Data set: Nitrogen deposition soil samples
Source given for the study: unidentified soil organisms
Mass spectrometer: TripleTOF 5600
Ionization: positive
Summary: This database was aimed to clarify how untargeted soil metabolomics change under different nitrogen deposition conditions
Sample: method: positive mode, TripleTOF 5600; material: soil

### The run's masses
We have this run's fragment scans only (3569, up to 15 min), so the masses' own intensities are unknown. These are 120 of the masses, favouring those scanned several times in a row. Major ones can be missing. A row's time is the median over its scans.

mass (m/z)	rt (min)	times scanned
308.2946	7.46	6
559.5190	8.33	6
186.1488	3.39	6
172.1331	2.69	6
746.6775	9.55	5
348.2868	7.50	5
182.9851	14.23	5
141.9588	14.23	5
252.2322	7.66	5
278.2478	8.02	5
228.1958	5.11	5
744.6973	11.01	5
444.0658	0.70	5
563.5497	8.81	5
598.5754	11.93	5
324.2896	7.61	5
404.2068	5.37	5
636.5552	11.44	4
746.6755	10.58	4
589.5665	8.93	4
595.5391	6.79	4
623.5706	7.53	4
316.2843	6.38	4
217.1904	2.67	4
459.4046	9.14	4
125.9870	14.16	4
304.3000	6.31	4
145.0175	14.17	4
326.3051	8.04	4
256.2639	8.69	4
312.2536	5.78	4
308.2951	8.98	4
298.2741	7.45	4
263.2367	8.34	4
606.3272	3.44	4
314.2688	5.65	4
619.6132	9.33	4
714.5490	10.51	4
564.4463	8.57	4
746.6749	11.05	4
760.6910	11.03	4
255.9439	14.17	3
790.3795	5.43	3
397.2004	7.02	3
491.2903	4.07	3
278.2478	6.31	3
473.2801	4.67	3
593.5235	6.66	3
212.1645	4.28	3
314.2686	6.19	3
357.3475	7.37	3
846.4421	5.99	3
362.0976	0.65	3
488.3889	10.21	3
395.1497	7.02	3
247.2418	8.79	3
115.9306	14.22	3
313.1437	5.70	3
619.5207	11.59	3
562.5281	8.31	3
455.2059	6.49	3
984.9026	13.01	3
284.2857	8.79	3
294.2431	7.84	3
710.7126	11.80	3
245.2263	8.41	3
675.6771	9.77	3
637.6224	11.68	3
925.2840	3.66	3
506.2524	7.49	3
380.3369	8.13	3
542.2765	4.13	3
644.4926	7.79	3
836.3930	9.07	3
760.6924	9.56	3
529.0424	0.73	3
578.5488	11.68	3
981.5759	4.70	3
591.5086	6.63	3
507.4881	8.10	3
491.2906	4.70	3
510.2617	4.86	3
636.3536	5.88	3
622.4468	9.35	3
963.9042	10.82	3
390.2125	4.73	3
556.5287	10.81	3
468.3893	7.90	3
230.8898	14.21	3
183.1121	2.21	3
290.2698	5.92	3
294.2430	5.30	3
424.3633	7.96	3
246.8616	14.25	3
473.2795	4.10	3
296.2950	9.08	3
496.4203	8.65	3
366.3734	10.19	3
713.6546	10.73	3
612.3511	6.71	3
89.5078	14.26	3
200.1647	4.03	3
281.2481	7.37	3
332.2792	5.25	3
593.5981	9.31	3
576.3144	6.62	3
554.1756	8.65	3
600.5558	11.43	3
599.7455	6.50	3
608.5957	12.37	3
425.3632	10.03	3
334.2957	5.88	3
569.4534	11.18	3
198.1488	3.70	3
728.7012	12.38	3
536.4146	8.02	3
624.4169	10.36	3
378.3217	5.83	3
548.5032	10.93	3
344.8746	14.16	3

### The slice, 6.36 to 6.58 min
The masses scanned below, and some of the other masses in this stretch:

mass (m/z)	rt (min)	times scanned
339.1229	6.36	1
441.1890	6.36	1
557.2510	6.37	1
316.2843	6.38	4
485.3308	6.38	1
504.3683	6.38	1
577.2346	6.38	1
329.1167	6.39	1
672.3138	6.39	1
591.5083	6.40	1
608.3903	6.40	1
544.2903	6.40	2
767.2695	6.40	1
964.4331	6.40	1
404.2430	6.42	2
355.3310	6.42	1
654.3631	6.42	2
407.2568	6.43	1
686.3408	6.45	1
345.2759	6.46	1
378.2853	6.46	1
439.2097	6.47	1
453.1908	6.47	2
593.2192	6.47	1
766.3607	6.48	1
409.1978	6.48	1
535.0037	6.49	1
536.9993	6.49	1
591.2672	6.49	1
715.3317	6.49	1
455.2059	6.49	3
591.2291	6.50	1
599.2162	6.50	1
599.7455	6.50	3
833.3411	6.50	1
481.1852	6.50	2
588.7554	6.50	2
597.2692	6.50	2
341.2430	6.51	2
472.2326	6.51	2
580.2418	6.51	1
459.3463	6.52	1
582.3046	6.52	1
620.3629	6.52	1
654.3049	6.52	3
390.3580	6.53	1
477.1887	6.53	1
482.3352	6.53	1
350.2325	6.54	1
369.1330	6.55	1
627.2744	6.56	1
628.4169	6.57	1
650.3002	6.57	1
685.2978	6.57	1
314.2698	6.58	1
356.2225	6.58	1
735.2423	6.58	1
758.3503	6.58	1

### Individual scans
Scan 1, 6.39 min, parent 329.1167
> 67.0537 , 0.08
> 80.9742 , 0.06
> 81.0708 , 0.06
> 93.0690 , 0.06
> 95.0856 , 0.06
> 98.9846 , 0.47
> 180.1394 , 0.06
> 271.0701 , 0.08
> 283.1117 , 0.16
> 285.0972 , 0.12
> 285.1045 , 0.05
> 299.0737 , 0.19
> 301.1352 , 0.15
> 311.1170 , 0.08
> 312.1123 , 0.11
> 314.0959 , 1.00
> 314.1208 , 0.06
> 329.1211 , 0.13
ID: Neutral losses: CH2O2 to 283.1117. Small ions: 81.0708 C6H9+.

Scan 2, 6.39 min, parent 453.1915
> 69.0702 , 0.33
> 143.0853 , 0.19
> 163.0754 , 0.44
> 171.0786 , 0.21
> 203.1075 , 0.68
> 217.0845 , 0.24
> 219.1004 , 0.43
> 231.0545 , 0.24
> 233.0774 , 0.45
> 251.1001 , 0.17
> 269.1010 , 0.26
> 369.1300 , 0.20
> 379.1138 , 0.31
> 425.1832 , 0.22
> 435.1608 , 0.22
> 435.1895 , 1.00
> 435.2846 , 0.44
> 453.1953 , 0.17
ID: Ion C26H29O7+, likely [M+H]+ of C26H28O7; structure open. This scan alone may not settle the call.
Fragment ions: 453.1953 C26H29O7+ precursor; 379.1138 C22H19O6+; 369.1300 C21H21O6+; 269.1010 C13H17O6+; 219.1004 C13H15O3+; 217.0845 C13H13O3+; 203.1075 C13H15O2+; 171.0786 C12H11O+; 163.0754 C10H11O2+; 143.0853 C11H11+; 69.0702 C5H9+

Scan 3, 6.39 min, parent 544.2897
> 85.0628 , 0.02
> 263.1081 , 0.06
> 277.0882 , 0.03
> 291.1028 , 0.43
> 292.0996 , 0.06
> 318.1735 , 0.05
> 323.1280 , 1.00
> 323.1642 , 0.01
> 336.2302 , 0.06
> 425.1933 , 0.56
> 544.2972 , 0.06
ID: Ion C30H42NO8+, likely [M+NH4]+ of C30H38O8; structure open.
Candidates for C30H38O8 [M+NH4]+, with the chance of each: COc1cc(C2Oc3c(OC)cc(C=CCOC(=O)CC(C)C)cc3C2COC(=O)CC(C)C)ccc1O, p=0.44; something else, p=0.56
Fragment ions: 425.1933 C25H29O6+; 336.2302 C23H30NO+; 323.1280 C20H19O4+; 292.0996 C11H18NO8+; 291.1028 C19H15O3+; 263.1081 C18H15O2+

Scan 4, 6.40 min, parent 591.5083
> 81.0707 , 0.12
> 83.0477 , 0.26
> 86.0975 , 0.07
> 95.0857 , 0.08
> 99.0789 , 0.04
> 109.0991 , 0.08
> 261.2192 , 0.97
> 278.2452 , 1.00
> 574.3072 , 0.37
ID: Tentative composition C36H67N2O4+. This scan alone may not settle the call.
Fragment ions: 278.2452 C18H32NO+; 95.0857 C7H11+; 86.0975 C5H12N+; 83.0477 C5H7O+; 81.0707 C6H9+

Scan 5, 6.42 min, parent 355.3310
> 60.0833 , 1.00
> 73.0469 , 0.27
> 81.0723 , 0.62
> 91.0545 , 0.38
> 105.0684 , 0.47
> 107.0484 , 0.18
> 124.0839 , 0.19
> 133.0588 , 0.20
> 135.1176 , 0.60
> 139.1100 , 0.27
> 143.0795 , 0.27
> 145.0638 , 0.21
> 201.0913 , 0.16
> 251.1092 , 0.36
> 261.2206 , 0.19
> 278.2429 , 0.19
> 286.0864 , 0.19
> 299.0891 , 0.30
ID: Small ions: 135.1176 C10H15+, 91.0545 C7H7+. Commonly read as 91.0545 (benzyl or tropylium), though other structures fit.

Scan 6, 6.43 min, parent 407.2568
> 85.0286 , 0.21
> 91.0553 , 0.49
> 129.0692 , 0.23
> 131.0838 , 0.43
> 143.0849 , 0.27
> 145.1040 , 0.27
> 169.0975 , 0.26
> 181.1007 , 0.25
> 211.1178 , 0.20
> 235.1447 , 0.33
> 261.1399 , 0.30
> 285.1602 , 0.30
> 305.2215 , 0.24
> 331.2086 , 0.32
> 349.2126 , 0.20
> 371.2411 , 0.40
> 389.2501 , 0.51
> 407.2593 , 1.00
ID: Small ions: 85.0286 C4H5O2+.

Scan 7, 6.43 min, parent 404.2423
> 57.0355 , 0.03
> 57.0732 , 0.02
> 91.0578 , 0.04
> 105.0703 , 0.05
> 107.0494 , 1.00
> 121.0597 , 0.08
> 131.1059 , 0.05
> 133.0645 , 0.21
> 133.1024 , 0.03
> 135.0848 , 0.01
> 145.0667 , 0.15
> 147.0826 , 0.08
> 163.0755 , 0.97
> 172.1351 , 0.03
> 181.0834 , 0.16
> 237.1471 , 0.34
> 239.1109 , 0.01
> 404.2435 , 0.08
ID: Composition C23H34NO5+; not identified further.
Fragment ions: 404.2435 C23H34NO5+ precursor; 237.1471 C14H21O3+; 163.0755 C10H11O2+; 133.0645 C9H9O+; 131.1059 C7H15O2+; 107.0494 C7H7O+; 105.0703 C8H9+

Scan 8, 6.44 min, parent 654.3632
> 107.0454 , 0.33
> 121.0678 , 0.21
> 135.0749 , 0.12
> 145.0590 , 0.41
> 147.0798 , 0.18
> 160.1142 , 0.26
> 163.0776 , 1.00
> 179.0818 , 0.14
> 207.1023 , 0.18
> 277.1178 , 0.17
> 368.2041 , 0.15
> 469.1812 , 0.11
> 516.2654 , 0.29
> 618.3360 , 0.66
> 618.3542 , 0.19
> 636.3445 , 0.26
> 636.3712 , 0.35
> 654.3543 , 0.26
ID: Neutral losses: 2 H2O to 618.3360. Small ions: 145.0590 C5H9N2O3+.

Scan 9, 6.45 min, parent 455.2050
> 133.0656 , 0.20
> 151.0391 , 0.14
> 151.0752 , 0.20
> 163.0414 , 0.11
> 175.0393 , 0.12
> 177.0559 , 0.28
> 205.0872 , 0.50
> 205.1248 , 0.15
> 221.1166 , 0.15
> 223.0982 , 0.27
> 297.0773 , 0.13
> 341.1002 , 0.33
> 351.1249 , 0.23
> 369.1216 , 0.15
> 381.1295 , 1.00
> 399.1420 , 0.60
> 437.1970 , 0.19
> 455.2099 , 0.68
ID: Ion C26H31O7+, likely [M+H]+ of C26H30O7; structure open. Likely class: Isoflavonoids. This scan alone may not settle the call.
Fragment ions: 455.2099 C26H31O7+ precursor; 437.1970 C26H29O6+; 399.1420 C22H23O7+; 381.1295 C22H21O6+; 351.1249 C21H19O5+; 341.1002 C19H17O6+; 297.0773 C17H13O5+; 223.0982 C12H15O4+; 221.1166 C13H17O3+; 205.0872 C12H13O3+; 177.0559 C10H9O3+; 175.0393 C10H7O3+; 151.0752 C9H11O2+; 151.0391 C8H7O3+; 133.0656 C9H9O+

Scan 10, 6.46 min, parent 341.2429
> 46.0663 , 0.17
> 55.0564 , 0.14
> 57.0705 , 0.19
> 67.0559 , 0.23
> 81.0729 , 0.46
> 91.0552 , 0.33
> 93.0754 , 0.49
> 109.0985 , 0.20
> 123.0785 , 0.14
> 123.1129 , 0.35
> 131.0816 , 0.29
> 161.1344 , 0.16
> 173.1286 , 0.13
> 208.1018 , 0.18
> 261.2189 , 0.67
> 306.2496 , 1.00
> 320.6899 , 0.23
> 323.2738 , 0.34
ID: Small ions: 57.0705 C4H9+, 46.0663 C2H8N+.

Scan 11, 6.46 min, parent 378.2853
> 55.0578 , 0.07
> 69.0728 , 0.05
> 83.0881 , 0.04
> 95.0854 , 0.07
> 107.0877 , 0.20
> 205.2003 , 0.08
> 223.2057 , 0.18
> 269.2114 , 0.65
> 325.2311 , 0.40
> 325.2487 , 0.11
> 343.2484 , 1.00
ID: A weak lead: MG 16:1;O2, C19H36O6, [M+NH4]+. This scan alone may not settle the call.
Fragment ions: 343.2484 C19H35O5+; 269.2114 C16H29O3+; 95.0854 C7H11+

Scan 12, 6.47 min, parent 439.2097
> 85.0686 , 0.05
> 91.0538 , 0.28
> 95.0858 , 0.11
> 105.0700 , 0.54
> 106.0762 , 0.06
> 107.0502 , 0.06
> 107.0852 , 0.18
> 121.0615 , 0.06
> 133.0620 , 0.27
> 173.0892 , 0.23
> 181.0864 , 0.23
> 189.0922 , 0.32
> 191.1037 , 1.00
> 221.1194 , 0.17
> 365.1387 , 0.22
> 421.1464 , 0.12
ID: Small ions: 105.0700 C8H9+, 95.0858 C7H11+.

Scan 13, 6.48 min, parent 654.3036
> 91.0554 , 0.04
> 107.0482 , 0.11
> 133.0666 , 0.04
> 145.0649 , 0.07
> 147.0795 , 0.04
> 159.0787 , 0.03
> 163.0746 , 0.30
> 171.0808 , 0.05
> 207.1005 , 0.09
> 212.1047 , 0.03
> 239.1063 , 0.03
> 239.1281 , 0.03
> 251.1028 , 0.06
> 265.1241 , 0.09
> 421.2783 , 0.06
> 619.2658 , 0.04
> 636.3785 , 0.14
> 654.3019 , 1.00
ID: Ion C39H44NO8+, likely [M+NH4]+ of C39H40O8; structure open. This scan alone may not settle the call.
Fragment ions: 654.3019 C39H44NO8+ precursor; 619.2658 C39H39O7+; 265.1241 C18H17O2+; 239.1281 C13H19O4+; 239.1063 C16H15O2+; 207.1005 C12H15O3+; 171.0808 C12H11O+; 163.0746 C10H11O2+; 159.0787 C11H11O+; 147.0795 C10H11O+; 145.0649 C10H9O+; 107.0482 C7H7O+; 91.0554 C7H7+

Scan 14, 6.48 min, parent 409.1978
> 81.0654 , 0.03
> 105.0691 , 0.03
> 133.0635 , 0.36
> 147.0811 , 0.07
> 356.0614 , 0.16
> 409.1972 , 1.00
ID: Composition C23H30NaO5+; not identified further. Another ion of the same compound would help confirm this.
Fragment ions: 409.1972 C23H30NaO5+ precursor; 147.0811 C10H11O+; 105.0691 C8H9+

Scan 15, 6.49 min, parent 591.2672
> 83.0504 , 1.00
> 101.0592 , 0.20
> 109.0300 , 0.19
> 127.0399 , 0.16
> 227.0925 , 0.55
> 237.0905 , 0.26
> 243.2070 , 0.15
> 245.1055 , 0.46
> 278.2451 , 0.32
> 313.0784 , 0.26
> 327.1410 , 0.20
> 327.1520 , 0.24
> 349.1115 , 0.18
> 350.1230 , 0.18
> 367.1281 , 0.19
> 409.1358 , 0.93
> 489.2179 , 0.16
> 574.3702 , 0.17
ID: Small ions: 83.0504 C5H7O+.

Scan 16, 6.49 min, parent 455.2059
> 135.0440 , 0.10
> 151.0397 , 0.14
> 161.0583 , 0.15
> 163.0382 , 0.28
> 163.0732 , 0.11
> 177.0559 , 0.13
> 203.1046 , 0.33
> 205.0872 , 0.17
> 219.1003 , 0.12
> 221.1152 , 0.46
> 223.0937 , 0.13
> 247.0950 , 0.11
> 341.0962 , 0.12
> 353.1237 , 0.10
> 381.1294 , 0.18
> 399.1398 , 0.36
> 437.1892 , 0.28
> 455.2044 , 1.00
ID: Ion C26H31O7+, likely [M+H]+ of C26H30O7; structure open.
Fragment ions: 455.2044 C26H31O7+ precursor; 399.1398 C22H23O7+; 381.1294 C22H21O6+; 247.0950 C14H15O4+; 221.1152 C13H17O3+; 219.1003 C13H15O3+; 205.0872 C12H13O3+; 203.1046 C13H15O2+; 177.0559 C10H9O3+; 163.0382 C9H7O3+; 161.0583 C10H9O2+; 151.0397 C8H7O3+; 135.0440 C8H7O2+

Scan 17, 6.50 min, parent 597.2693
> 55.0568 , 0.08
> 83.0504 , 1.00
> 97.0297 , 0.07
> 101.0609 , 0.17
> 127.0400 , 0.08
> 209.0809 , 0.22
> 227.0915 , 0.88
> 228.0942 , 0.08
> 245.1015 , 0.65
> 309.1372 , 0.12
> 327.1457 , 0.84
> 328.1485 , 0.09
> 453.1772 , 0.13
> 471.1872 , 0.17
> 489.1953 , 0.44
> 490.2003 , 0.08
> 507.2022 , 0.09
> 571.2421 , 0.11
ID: Small ions: 101.0609 C5H9O2+, 97.0297 C5H5O2+, 83.0504 C5H7O+.

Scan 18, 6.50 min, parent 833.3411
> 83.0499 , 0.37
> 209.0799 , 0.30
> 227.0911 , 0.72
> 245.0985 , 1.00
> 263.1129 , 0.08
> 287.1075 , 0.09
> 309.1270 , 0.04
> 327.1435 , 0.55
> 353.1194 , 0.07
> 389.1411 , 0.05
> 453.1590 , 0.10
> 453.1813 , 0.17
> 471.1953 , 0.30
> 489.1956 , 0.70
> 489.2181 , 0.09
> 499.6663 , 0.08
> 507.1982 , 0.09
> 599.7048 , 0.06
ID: Tentative composition C38H57O20+.
Fragment ions: 489.2181 C19H37O14+; 489.1956 C22H33O12+; 327.1435 C16H23O7+; 309.1270 C23H17O+; 287.1075 C20H15O2+; 263.1129 C11H19O7+; 227.0911 C11H15O5+; 209.0799 C11H13O4+; 83.0499 C5H7O+

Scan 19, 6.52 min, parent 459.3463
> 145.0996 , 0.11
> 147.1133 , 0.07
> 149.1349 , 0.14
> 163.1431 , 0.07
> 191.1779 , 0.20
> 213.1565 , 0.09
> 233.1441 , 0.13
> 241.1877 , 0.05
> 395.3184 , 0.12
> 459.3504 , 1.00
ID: Tentative composition C29H47O4+.

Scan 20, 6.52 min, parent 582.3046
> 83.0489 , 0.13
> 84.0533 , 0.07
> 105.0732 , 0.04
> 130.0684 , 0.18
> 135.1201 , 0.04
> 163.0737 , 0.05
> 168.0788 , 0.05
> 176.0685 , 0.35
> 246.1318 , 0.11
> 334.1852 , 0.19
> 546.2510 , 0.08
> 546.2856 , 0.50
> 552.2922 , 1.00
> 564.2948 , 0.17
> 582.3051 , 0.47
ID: Neutral losses: H2O to 564.2948, CH2O to 552.2922, 2 H2O to 546.2856.

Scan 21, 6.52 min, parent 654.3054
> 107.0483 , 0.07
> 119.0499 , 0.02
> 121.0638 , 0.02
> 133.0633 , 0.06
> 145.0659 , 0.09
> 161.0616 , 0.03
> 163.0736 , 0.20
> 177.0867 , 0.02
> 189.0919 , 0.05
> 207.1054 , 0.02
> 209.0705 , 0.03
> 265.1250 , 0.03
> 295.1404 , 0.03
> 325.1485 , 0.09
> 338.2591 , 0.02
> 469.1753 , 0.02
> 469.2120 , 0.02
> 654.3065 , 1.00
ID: Tentative composition C39H44NO8+.
Fragment ions: 654.3065 C39H44NO8+ precursor; 295.1404 C12H23O8+; 265.1250 C11H21O7+; 189.0919 C12H13O2+; 163.0736 C10H11O2+; 145.0659 C10H9O+; 133.0633 C9H9O+; 121.0638 C8H9O+; 119.0499 C8H7O+; 107.0483 C7H7O+

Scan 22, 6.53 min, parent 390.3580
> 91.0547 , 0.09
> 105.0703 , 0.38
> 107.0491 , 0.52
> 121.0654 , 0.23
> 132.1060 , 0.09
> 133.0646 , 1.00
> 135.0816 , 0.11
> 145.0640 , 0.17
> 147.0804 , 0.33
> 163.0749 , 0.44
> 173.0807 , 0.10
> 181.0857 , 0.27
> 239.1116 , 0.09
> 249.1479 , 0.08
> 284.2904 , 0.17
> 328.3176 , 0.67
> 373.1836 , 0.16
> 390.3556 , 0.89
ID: Tentative composition C22H48NO4+.

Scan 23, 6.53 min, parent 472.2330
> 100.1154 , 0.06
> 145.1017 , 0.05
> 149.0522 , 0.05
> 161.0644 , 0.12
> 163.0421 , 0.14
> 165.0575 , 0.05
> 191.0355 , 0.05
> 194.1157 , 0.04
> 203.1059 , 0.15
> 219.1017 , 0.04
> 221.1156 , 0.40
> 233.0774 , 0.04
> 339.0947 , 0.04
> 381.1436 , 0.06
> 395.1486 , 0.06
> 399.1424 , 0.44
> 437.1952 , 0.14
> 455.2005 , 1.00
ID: Elutes with scan 9, and together they fit one molecule, C26H30O7, as [M+H]+ there and [M+NH4]+ here. That would make the ion C26H34NO7+.
Fragment ions: 437.1952 C26H29O6+; 399.1424 C22H23O7+; 395.1486 C23H23O6+; 221.1156 C13H17O3+; 219.1017 C13H15O3+; 203.1059 C13H15O2+; 194.1157 C11H16NO2+; 145.1017 C11H13+

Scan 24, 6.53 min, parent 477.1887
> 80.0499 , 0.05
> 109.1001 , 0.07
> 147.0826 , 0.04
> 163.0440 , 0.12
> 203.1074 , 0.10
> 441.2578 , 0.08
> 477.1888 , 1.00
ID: Elutes with scan 9, and the two masses fit one molecule, C26H30O7, as [M+H]+ there and [M+Na]+ here. So this ion is probably C26H30NaO7+.

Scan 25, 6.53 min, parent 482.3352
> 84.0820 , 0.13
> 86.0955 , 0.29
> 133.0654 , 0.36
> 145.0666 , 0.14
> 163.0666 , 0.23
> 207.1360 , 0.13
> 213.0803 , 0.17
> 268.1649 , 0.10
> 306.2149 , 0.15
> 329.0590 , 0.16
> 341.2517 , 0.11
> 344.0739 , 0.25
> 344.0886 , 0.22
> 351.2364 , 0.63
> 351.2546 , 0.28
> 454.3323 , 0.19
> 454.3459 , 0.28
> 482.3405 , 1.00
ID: Small ions: 86.0955 C5H12N+, 84.0820 C5H10N+. Commonly read as 86.0955 (leucine or isoleucine immonium), 84.0820 (lysine or pipecolate immonium), though other structures fit.

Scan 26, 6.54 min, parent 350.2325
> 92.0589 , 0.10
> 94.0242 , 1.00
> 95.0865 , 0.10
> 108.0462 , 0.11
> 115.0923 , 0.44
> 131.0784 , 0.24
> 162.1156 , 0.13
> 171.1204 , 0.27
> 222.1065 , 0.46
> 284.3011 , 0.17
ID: Tentative composition C20H32NO4+.

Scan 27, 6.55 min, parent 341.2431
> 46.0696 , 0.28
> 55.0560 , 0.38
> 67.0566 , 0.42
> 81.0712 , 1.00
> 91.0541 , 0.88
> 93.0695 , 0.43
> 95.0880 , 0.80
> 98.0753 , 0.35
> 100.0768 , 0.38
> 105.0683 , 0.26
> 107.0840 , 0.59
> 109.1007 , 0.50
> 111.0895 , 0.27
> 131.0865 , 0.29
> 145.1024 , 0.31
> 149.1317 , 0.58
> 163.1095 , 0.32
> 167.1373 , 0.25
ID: Small ions: 100.0768 C5H10NO+, 81.0712 C6H9+.

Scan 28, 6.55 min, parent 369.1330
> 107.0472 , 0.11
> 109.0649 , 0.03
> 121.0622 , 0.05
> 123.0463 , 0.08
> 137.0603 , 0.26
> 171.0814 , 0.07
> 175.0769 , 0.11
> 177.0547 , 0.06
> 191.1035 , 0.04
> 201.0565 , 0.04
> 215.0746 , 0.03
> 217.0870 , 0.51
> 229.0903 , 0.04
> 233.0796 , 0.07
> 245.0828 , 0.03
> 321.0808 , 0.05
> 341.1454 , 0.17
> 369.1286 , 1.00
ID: Tentative composition C21H21O6+.
Candidates for C21H20O6 [M+H]+, with the chance of each: COc1cc(O)ccc1C1COc2cc3c(c(O)c2C1=O)C=CC(C)(C)O3, p=0.14; COc1cc(Cc2cc(O)c(OC)cc2CC(=O)c2ccco2)ccc1O, p=0.08; something else, p=0.78
Fragment ions: 369.1286 C21H21O6+ precursor; 245.0828 C14H13O4+; 233.0796 C13H13O4+; 217.0870 C13H13O3+; 201.0565 C12H9O3+; 177.0547 C10H9O3+; 175.0769 C11H11O2+; 171.0814 C12H11O+; 137.0603 C8H9O2+; 109.0649 C7H9O+

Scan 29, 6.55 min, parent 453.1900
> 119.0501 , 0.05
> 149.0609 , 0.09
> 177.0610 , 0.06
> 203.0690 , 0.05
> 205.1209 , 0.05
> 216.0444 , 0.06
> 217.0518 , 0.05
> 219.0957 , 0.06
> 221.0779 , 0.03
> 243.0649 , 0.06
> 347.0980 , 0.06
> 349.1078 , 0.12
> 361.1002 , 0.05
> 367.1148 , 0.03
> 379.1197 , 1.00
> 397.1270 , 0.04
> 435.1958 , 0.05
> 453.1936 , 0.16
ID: Composition C26H29O7+; not identified further. Possibly formed in the source.
Fragment ions: 453.1936 C26H29O7+ precursor; 379.1197 C22H19O6+; 349.1078 C21H17O5+; 243.0649 C14H11O4+; 205.1209 C13H17O2+; 203.0690 C12H11O3+; 149.0609 C9H9O2+; 119.0501 C8H7O+

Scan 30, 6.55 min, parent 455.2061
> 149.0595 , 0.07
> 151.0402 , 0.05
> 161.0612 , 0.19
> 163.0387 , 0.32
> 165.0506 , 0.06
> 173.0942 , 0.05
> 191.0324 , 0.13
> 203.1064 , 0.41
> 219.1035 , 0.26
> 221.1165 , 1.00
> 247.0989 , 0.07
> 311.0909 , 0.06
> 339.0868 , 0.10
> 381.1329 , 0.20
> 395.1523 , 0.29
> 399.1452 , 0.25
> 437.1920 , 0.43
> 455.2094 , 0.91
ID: Ion C26H31O7+, likely [M+H]+ of C26H30O7; structure open. Likely class: Isoflavonoids.
Fragment ions: 455.2094 C26H31O7+ precursor; 437.1920 C26H29O6+; 399.1452 C22H23O7+; 395.1523 C23H23O6+; 381.1329 C22H21O6+; 339.0868 C19H15O6+; 311.0909 C18H15O5+; 221.1165 C13H17O3+; 219.1035 C13H15O3+; 203.1064 C13H15O2+; 191.0324 C10H7O4+; 173.0942 C12H13O+; 163.0387 C9H7O3+; 161.0612 C10H9O2+; 151.0402 C8H7O3+; 149.0595 C9H9O2+

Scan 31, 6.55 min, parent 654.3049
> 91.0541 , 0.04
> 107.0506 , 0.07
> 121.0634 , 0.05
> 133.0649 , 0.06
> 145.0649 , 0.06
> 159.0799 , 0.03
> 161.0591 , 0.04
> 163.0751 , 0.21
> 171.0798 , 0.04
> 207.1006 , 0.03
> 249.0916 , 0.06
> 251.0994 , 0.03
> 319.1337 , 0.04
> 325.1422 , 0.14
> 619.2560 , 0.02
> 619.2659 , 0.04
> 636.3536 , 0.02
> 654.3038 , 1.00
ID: Ion C39H44NO8+, likely [M+NH4]+ of C39H40O8; structure open. This scan alone may not settle the call.
Fragment ions: 654.3038 C39H44NO8+ precursor; 619.2659 C39H39O7+; 325.1422 C20H21O4+; 319.1337 C21H19O3+; 249.0916 C17H13O2+; 207.1006 C12H15O3+; 171.0798 C12H11O+; 163.0751 C10H11O2+; 161.0591 C10H9O2+; 159.0799 C11H11O+; 145.0649 C10H9O+; 133.0649 C9H9O+; 121.0634 C8H9O+; 107.0506 C7H7O+; 91.0541 C7H7+

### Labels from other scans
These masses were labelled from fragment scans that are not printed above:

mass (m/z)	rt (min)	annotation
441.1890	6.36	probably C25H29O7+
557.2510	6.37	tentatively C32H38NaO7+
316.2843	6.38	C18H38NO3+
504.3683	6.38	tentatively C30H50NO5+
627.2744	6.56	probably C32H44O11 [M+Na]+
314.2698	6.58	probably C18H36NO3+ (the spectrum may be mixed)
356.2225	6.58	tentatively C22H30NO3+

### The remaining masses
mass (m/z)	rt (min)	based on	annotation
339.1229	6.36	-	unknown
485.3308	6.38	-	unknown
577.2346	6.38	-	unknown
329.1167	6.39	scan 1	unknown
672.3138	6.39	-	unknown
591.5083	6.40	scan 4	tentatively C36H67N2O4+
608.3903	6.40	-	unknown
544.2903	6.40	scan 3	probably C30H38O8 [M+NH4]+
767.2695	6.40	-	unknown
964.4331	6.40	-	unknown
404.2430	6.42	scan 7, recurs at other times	C23H34NO5+ (perhaps background, or a peak's tail)
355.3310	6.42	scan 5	unknown
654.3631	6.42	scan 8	unknown
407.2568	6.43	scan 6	unknown
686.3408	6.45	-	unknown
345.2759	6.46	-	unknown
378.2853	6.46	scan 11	tentatively MG 16:1;O2, C19H36O6 [M+NH4]+
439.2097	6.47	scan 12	unknown
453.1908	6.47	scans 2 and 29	probably C26H28O7 [M+H]+
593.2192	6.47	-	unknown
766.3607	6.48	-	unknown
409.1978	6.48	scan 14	probably C23H30NaO5+
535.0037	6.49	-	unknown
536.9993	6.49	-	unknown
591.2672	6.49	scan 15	unknown
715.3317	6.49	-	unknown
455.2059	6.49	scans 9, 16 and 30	probably C26H30O7 [M+H]+
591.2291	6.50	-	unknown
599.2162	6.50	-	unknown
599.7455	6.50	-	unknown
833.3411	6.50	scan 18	tentatively C38H57O20+
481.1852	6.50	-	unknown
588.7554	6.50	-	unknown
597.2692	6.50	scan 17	unknown
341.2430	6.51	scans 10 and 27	unknown
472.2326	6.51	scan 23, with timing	probably [M+NH4]+ of the molecule that gives 455.2059 (C26H30O7)
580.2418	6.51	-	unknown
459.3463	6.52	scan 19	tentatively C29H47O4+
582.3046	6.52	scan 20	unknown
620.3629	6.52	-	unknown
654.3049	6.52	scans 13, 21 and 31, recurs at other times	probably C39H40O8 [M+NH4]+ (perhaps background, or a peak's tail)
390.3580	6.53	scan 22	tentatively C22H48NO4+
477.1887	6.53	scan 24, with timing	probably [M+Na]+ of the molecule that gives 455.2059 (C26H30O7)
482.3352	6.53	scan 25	unknown
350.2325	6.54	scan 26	tentatively C20H32NO4+
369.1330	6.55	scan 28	tentatively C21H21O6+
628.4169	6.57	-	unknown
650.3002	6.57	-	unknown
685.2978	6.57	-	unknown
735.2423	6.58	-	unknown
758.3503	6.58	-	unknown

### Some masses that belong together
- At 6.49 min, 3 masses probably come from one molecule, C26H30O7: 455.2059 [M+H]+, 477.1887 [M+Na]+ and 472.2326 [M+NH4]+.